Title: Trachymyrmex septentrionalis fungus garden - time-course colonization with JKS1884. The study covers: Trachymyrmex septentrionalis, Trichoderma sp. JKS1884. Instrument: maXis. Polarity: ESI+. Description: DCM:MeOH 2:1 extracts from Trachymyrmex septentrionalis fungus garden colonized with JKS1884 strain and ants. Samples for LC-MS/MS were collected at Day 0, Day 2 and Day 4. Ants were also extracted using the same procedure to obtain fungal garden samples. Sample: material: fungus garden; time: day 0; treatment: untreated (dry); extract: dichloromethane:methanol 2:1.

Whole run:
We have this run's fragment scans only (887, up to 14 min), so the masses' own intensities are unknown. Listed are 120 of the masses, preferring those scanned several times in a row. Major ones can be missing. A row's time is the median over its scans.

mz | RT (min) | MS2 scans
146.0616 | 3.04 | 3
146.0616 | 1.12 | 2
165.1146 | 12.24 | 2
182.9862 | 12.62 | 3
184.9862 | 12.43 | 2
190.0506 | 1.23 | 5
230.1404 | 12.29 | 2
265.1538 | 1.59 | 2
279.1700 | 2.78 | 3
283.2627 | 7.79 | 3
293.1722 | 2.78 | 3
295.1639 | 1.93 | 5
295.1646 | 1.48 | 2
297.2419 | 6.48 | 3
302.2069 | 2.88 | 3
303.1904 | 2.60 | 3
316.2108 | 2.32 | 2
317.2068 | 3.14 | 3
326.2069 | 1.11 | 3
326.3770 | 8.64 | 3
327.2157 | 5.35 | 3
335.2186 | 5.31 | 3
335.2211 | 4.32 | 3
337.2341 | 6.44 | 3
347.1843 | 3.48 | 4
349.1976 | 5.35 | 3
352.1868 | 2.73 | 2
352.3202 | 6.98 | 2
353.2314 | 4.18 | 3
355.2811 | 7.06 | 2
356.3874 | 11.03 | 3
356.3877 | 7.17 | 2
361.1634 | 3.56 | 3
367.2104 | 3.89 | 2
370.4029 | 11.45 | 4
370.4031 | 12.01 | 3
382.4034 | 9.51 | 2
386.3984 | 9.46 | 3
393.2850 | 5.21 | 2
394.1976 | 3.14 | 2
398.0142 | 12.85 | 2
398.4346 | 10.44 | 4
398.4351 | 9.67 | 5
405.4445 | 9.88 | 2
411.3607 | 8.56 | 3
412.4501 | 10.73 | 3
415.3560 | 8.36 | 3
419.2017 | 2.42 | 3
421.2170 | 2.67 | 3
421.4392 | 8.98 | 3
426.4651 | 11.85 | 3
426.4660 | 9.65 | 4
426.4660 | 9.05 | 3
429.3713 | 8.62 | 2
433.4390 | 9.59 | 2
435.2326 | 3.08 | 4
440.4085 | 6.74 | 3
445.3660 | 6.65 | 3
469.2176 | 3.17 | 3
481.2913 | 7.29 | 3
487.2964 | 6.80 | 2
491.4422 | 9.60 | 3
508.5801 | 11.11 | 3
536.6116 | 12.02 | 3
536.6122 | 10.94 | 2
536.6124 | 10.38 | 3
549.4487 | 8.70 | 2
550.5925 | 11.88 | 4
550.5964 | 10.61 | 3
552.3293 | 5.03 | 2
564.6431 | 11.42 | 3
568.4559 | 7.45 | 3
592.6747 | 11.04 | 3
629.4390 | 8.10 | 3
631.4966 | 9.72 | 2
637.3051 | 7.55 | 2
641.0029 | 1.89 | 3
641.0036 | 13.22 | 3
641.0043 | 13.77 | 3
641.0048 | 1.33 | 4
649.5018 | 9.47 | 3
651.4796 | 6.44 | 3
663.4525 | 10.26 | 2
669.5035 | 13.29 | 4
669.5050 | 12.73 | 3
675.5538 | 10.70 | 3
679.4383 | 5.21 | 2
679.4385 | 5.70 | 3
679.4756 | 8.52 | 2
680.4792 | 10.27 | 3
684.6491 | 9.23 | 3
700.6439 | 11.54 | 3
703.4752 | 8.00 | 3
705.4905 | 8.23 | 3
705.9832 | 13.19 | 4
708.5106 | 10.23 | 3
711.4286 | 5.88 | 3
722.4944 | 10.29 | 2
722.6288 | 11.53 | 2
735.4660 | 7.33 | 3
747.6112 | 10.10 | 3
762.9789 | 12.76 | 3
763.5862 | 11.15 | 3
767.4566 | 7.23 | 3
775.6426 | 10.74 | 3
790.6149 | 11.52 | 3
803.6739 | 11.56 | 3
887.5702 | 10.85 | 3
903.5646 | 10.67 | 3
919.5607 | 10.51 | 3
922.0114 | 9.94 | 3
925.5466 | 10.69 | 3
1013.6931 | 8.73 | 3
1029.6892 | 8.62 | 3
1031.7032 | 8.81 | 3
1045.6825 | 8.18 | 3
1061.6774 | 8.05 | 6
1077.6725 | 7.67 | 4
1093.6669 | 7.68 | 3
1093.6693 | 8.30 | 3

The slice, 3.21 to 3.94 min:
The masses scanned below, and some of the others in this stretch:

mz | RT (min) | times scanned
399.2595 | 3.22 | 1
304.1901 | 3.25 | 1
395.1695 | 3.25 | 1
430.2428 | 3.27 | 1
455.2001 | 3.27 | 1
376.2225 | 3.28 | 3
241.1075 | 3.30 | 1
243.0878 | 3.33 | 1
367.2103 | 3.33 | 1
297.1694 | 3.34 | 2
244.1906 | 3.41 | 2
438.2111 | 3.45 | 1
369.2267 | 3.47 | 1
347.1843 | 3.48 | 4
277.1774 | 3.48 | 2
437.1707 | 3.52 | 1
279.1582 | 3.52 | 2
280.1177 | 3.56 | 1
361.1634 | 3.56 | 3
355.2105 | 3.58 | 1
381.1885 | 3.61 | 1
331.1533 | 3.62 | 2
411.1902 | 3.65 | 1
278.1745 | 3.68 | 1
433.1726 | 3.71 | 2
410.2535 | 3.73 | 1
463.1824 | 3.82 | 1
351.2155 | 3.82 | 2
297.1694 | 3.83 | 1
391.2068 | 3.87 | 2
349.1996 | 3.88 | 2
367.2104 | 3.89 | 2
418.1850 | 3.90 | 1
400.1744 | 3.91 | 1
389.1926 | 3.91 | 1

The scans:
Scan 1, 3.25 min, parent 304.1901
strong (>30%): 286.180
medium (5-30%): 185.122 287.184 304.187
Composition C18H26NO3+; not identified further. Confidence 1.00.
Peaks:
- 286.180 C18H24NO2+ loss of H2O

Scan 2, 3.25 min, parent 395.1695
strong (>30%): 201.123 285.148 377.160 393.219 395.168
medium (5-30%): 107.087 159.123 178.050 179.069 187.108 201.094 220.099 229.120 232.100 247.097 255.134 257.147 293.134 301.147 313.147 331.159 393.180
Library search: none. Formula: undetermined. By mass alone: 107.087 C8H11+.

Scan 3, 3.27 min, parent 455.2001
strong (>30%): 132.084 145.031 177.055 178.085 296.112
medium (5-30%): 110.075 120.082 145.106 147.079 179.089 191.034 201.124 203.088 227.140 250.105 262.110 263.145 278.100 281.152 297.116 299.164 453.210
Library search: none. Formula: undetermined. By mass alone: 120.082 C8H10N+. Possible markers: 120.082 (phenylalanine immonium).

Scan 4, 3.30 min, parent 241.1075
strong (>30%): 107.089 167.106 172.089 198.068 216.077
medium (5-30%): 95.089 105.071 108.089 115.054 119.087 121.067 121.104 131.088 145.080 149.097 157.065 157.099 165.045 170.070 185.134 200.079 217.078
Best ion formula, uncertain: C13H13N4O+. Much of the strong signal is not assigned to this ion.

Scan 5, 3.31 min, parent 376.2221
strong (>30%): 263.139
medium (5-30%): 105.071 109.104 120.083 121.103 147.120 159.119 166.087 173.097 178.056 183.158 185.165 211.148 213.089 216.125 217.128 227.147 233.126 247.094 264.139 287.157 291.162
Best ion formula, uncertain: C20H30N3O4+. Confidence 0.58.
Peaks:
- 291.162 C17H23O4+ loss of C3H7N3
- 287.157 C20H19N2+
- 264.139 C18H18NO+
- 263.139 C14H19N2O3+ loss of C6H11NO
- 216.125 C10H18NO4+ loss of C10H12N2
- 213.089 C9H13N2O4+ loss of C11H17N
- 211.148 C16H19+ loss of C4H11N3O4
- 185.165 C10H21N2O+ loss of C10H9NO3
- 173.097 C12H13O+
- 166.087 C9H12NO2+
- 159.119 C12H15+
- 105.071 C8H9+
Possible structures for C20H29N3O4 [M+H]+ (probability):
- 0.29 Leu-Pro-Phe, CC(C)CC(N)C(=O)N1CCCC1C(=O)NC(Cc1ccccc1)C(=O)O
- 0.09 Ile-Pro-Phe, CCC(C)C(N)C(=O)N1CCCC1C(=O)NC(Cc1ccccc1)C(=O)O
- 0.04 Ile-Phe-Pro, CCC(C)C(N)C(=O)NC(Cc1ccccc1)C(=O)N1CCCC1C(=O)O
- 0.03 Leu-Phe-Pro, CC(C)CC(N)C(=O)NC(Cc1ccccc1)C(=O)N1CCCC1C(=O)O
- 0.55 something else

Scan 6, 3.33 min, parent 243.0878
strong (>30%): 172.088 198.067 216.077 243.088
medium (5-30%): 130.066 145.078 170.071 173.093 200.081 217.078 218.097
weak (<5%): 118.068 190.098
lumichrome, C12H10N4O2, [M+H]+, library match (level 2). SMILES Cc1cc2nc3nc(O)nc(O)c3nc2cc1C. Class: Organoheterocyclic compounds / Pteridines and derivatives.
Peaks:
- 243.088 C12H11N4O2+ precursor
- 216.077 C11H10N3O2+ loss of HCN
- 198.067 C11H8N3O+ loss of CH3NO
- 172.088 C10H10N3+ loss of C2HNO2
- 145.078 C9H9N2+ loss of C3H2N2O2
- 130.066 C9H8N+ loss of C3H3N3O2

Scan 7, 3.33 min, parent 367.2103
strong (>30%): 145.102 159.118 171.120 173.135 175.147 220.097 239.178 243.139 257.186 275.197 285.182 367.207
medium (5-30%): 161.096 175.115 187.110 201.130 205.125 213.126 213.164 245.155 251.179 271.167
Ion C20H31O6+, likely [M+H]+ of C20H30O6; structure open.

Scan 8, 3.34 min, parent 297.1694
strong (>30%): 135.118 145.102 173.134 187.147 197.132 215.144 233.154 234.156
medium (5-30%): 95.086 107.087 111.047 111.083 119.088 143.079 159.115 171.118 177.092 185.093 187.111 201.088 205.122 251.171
Ion C16H25O5+, likely [M+H]+ of C16H24O5; structure open. Confidence 0.81.
Peaks:
- 233.154 C15H21O2+ loss of CH2O2 + H2O
- 215.144 C15H19O+
- 205.122 C13H17O2+ loss of C3H8O3
- 177.092 C11H13O2+ loss of C5H12O3
- 173.134 C13H17+ loss of C3H8O5
- 171.118 C13H15+
- 145.102 C11H13+ loss of C5H12O5
- 135.118 C10H15+ loss of C6H10O5
- 107.087 C8H11+ loss of C8H14O5
- 95.086 C7H11+

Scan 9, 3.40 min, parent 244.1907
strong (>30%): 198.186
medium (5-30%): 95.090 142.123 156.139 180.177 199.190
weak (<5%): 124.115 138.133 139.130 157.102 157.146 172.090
Ion C13H26NO3+, likely [M+H]+ of C13H25NO3; structure open. Confidence 0.94. Class: Carboxylic acids and derivatives.
Peaks:
- 198.186 C12H24NO+ loss of CH2O2
- 180.177 C12H22N+ loss of CH2O2 + H2O
- 156.139 C9H18NO+ loss of C4H8O2
- 142.123 C8H16NO+ loss of C5H10O2

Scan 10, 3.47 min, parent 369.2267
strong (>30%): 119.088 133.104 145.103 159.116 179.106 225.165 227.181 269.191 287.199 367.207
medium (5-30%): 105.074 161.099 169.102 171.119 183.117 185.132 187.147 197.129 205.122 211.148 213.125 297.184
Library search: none. Formula: undetermined. By mass alone: 171.119 C13H15+, 169.102 C13H13+, 145.103 C11H13+.

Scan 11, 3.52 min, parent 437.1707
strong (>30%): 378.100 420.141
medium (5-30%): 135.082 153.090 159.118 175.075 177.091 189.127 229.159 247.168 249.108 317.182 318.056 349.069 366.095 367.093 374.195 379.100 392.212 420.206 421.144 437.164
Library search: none. Formula: undetermined. Neutral losses: C3H9N to 378.100. By mass alone: 159.118 C12H15+.

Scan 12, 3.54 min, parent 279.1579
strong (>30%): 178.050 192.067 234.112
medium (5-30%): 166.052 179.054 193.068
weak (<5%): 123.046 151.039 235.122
Composition C16H23O4+; not identified further. This scan alone may not settle the call. Much of the strong signal is not assigned to this ion.

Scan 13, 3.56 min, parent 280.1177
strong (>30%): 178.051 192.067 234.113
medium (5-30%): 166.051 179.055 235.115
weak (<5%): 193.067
Ion C14H18NO5+, likely [M+H]+ of C14H17NO5; structure open. Confidence 1.00. Class: Carboxylic acids and derivatives.
Peaks:
- 234.113 C13H16NO3+ loss of CH2O2
- 192.067 C10H10NO3+ loss of C4H8O2
- 178.051 C9H8NO3+ loss of C5H10O2
- 166.051 C8H8NO3+ loss of C6H10O2
Possible structures for C14H17NO5 [M+H]+ (probability):
- 0.22 CC(C)CC(C(=O)O)N1Cc2c(O)cc(O)cc2C1=O (in silico)
- 0.78 something else

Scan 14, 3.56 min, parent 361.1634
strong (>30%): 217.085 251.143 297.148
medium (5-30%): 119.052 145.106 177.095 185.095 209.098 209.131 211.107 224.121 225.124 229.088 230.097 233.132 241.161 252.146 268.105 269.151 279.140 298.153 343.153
Ion C20H25O6+, likely [M+H]+ of C20H24O6; structure open. Confidence 0.95.
Peaks:
- 297.148 C19H21O3+ loss of CH2O2 + H2O
- 279.140 C19H19O2+
- 251.143 C18H19O+ loss of C2H6O5
- 241.161 C17H21O+ loss of C3H4O5
- 229.088 C14H13O3+ loss of C6H12O3
- 224.121 C16H16O+•
- 209.098 C15H13O+ loss of C5H12O5

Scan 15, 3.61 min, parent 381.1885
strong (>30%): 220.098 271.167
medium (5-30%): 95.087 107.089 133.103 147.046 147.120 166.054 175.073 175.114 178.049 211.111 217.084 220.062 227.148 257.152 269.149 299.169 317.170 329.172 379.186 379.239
Best ion formula, uncertain: C20H29O7+. The call may need more than this one scan. Much of the strong signal is not assigned to this ion.

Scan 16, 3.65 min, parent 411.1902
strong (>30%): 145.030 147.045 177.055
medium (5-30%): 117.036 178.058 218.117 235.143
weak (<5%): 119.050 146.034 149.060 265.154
[M+H]+ of C23H26N2O5, probably COc1cc(C=CC(=O)NCCCCNC(=O)C=Cc2ccc(O)cc2)ccc1O. Confidence 0.72. Class: Cinnamic acids and derivatives.
Peaks:
- 177.055 C10H9O3+ feruloyl acylium
- 149.060 C9H9O2+
- 147.045 C9H7O2+ coumaroyl acylium
- 145.030 C9H5O2+
- 119.050 C8H7O+ (*C=Cc1ccc(O)cc1)
Possible structures for C23H26N2O5 [M+H]+ (probability):
- 0.72 COc1cc(C=CC(=O)NCCCCNC(=O)C=Cc2ccc(O)cc2)ccc1O
- 0.04 Coumaroyl feruloylputrescine, COc1cc(C=CC(=O)N(CCCCN)C(=O)C=Cc2ccc(O)cc2)ccc1O
- 0.24 something else

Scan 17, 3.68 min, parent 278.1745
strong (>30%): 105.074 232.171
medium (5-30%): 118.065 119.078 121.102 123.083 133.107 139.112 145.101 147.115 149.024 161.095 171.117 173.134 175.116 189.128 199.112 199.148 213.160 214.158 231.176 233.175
Ion C16H24NO3+, likely [M+H]+ of C16H23NO3; structure open. Confidence 0.92.
Peaks:
- 232.171 C15H22NO+ loss of CH2O2
- 199.148 C15H19+ loss of CH5NO3
- 199.112 C14H15O+
- 189.128 C13H17O+ loss of C3H7NO2
- 173.134 C13H17+ loss of C3H7NO3
- 171.117 C13H15+ loss of C3H9NO3
- 149.024 C8H5O3+ loss of C8H19N
- 145.101 C11H13+ loss of C5H11NO3
- 139.112 C9H15O+ loss of C7H9NO2
- 121.102 C9H13+ loss of C7H11NO3
- 118.065 C8H8N+ loss of C8H16O3

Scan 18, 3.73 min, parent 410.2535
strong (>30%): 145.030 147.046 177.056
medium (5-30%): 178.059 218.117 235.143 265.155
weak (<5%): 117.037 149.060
Best ion formula, uncertain: C22H36NO6+. Confidence 0.59.
Peaks:
- 218.117 C13H16NO2+ loss of C9H20O4
- 177.056 C10H9O3+
- 149.060 C9H9O2+
- 147.046 C9H7O2+
- 145.030 C9H5O2+
Possible structures for C22H32O6 [M+NH4]+ (probability):
- 0.15 COc1cc(C=CC(=O)OCCCCCCCCCCCC(=O)O)ccc1O (in silico)
- 0.85 something else

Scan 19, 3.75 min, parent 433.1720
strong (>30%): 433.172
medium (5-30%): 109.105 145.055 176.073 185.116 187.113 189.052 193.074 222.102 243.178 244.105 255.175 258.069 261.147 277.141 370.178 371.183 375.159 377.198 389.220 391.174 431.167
Comes out with scan 16, and together they fit one molecule, C23H26N2O5, as [M+H]+ there and [M+Na]+ here. That would make the ion C23H26N2NaO5+.

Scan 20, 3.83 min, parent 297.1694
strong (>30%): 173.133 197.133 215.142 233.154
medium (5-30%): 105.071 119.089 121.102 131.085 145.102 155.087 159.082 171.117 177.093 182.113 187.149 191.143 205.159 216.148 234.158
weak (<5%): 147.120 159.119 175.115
Ion C16H25O5+, likely [M+H]+ of C16H24O5; structure open. Confidence 0.86.
Peaks:
- 233.154 C15H21O2+ loss of CH2O2 + H2O
- 205.159 C14H21O+ loss of C2H4O4
- 197.133 C15H17+
- 191.143 C13H19O+ loss of C3H6O4
- 187.149 C14H19+ loss of C2H6O5
- 177.093 C11H13O2+ loss of C5H12O3
- 173.133 C13H17+ loss of C3H8O5
- 171.117 C13H15+
- 159.119 C12H15+ loss of C4H10O5
- 159.082 C11H11O+
- 155.087 C12H11+
- 145.102 C11H13+ loss of C5H12O5
- 131.085 C10H11+ loss of C6H14O5
- 121.102 C9H13+ loss of C7H12O5
- 105.071 C8H9+ loss of C8H16O5

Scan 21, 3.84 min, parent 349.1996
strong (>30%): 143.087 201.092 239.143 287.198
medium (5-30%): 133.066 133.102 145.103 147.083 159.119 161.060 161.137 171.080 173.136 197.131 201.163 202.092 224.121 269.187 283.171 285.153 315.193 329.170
Composition C20H29O5+; not identified further. This scan alone may not settle the call.

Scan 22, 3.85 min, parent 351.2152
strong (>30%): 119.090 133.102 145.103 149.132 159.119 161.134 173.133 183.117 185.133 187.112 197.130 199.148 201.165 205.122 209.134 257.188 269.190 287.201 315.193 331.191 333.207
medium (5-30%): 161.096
Ion C20H31O5+, likely [M+H]+ of C20H30O5; structure open.

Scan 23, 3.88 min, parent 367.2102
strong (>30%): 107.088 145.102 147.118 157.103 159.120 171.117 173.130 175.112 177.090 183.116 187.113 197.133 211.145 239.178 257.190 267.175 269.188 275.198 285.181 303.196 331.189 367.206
Ion C20H31O6+, likely [M+H]+ of C20H30O6; structure open.

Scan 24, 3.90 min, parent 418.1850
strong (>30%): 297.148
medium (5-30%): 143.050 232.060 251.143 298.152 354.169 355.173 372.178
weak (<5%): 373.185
Composition C22H28NO7+; not identified further. Confidence 0.97.
Peaks:
- 354.169 C18H26O7+•
- 297.148 C19H21O3+ loss of C3H7NO4
- 251.143 C18H19O+ loss of C4H9NO6
- 232.060 C12H10NO4+ loss of C10H18O3
- 143.050 C10H7O+

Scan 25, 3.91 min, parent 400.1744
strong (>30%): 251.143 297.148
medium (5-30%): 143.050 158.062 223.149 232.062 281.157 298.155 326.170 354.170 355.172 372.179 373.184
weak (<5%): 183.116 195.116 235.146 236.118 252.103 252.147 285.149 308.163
Composition C22H26NO6+; not identified further. Confidence 0.99.
Peaks:
- 354.170 C21H24NO4+ loss of CH2O2
- 297.148 C19H21O3+ loss of C3H5NO3
- 285.149 C18H21O3+ loss of C4H5NO3
- 252.103 C16H14NO2+ loss of C6H12O4
- 251.143 C18H19O+ loss of C4H7NO5
- 232.062 C12H10NO4+ loss of C10H16O2
- 223.149 C17H19+ loss of C5H7NO6
- 143.050 C10H7O+

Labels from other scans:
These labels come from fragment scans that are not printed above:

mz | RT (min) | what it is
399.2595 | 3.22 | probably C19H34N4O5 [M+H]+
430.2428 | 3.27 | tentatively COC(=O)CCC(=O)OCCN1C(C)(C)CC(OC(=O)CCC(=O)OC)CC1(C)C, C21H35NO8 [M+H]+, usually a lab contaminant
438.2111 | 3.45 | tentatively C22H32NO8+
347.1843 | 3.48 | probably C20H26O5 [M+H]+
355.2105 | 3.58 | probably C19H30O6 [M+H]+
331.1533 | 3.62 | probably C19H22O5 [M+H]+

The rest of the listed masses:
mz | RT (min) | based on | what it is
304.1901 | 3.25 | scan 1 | C18H26NO3+
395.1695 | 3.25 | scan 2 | unknown
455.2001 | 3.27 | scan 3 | unknown
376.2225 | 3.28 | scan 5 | tentatively C20H30N3O4+
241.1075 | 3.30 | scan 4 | tentatively C13H13N4O+ (the spectrum may be mixed)
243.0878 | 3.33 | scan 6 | putatively lumichrome, C12H10N4O2 [M+H]+
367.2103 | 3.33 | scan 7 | probably C20H30O6 [M+H]+
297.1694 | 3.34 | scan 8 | probably C16H24O5 [M+H]+
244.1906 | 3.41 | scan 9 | probably C13H25NO3 [M+H]+
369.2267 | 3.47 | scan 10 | unknown
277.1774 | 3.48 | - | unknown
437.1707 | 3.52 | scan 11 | unknown
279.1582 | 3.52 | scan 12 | probably C16H23O4+ (the spectrum may be mixed)
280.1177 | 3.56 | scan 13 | probably C14H17NO5 [M+H]+
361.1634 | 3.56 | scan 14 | probably C20H24O6 [M+H]+
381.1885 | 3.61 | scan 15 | tentatively C20H29O7+ (the spectrum may be mixed)
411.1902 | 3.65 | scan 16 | likely COc1cc(C=CC(=O)NCCCCNC(=O)C=Cc2ccc(O)cc2)ccc1O, C23H26N2O5 [M+H]+
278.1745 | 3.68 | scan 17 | probably C16H23NO3 [M+H]+
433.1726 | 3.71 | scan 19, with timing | probably [M+Na]+ of the molecule that gives 411.1902 (C23H26N2O5)
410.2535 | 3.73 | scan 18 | tentatively C22H36NO6+
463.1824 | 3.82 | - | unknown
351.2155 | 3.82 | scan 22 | probably C20H30O5 [M+H]+
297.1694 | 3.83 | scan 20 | probably C16H24O5 [M+H]+
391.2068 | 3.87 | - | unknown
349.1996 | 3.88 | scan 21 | probably C20H29O5+
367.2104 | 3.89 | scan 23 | probably C20H30O6 [M+H]+
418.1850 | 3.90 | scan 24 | C22H28NO7+
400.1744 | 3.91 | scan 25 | C22H26NO6+
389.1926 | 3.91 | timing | probably [M+Na]+ of the molecule that gives 367.2104 (C20H30O6)

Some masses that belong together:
- At 3.65 min, 2 masses probably come from one molecule, likely COc1cc(C=CC(=O)NCCCCNC(=O)C=Cc2ccc(O)cc2)ccc1O (C23H26N2O5): 411.1902 [M+H]+ and 433.1726 [M+Na]+.
- At 3.89 min, 2 masses probably come from one molecule, C20H30O6: 367.2104 [M+H]+ and 389.1926 [M+Na]+.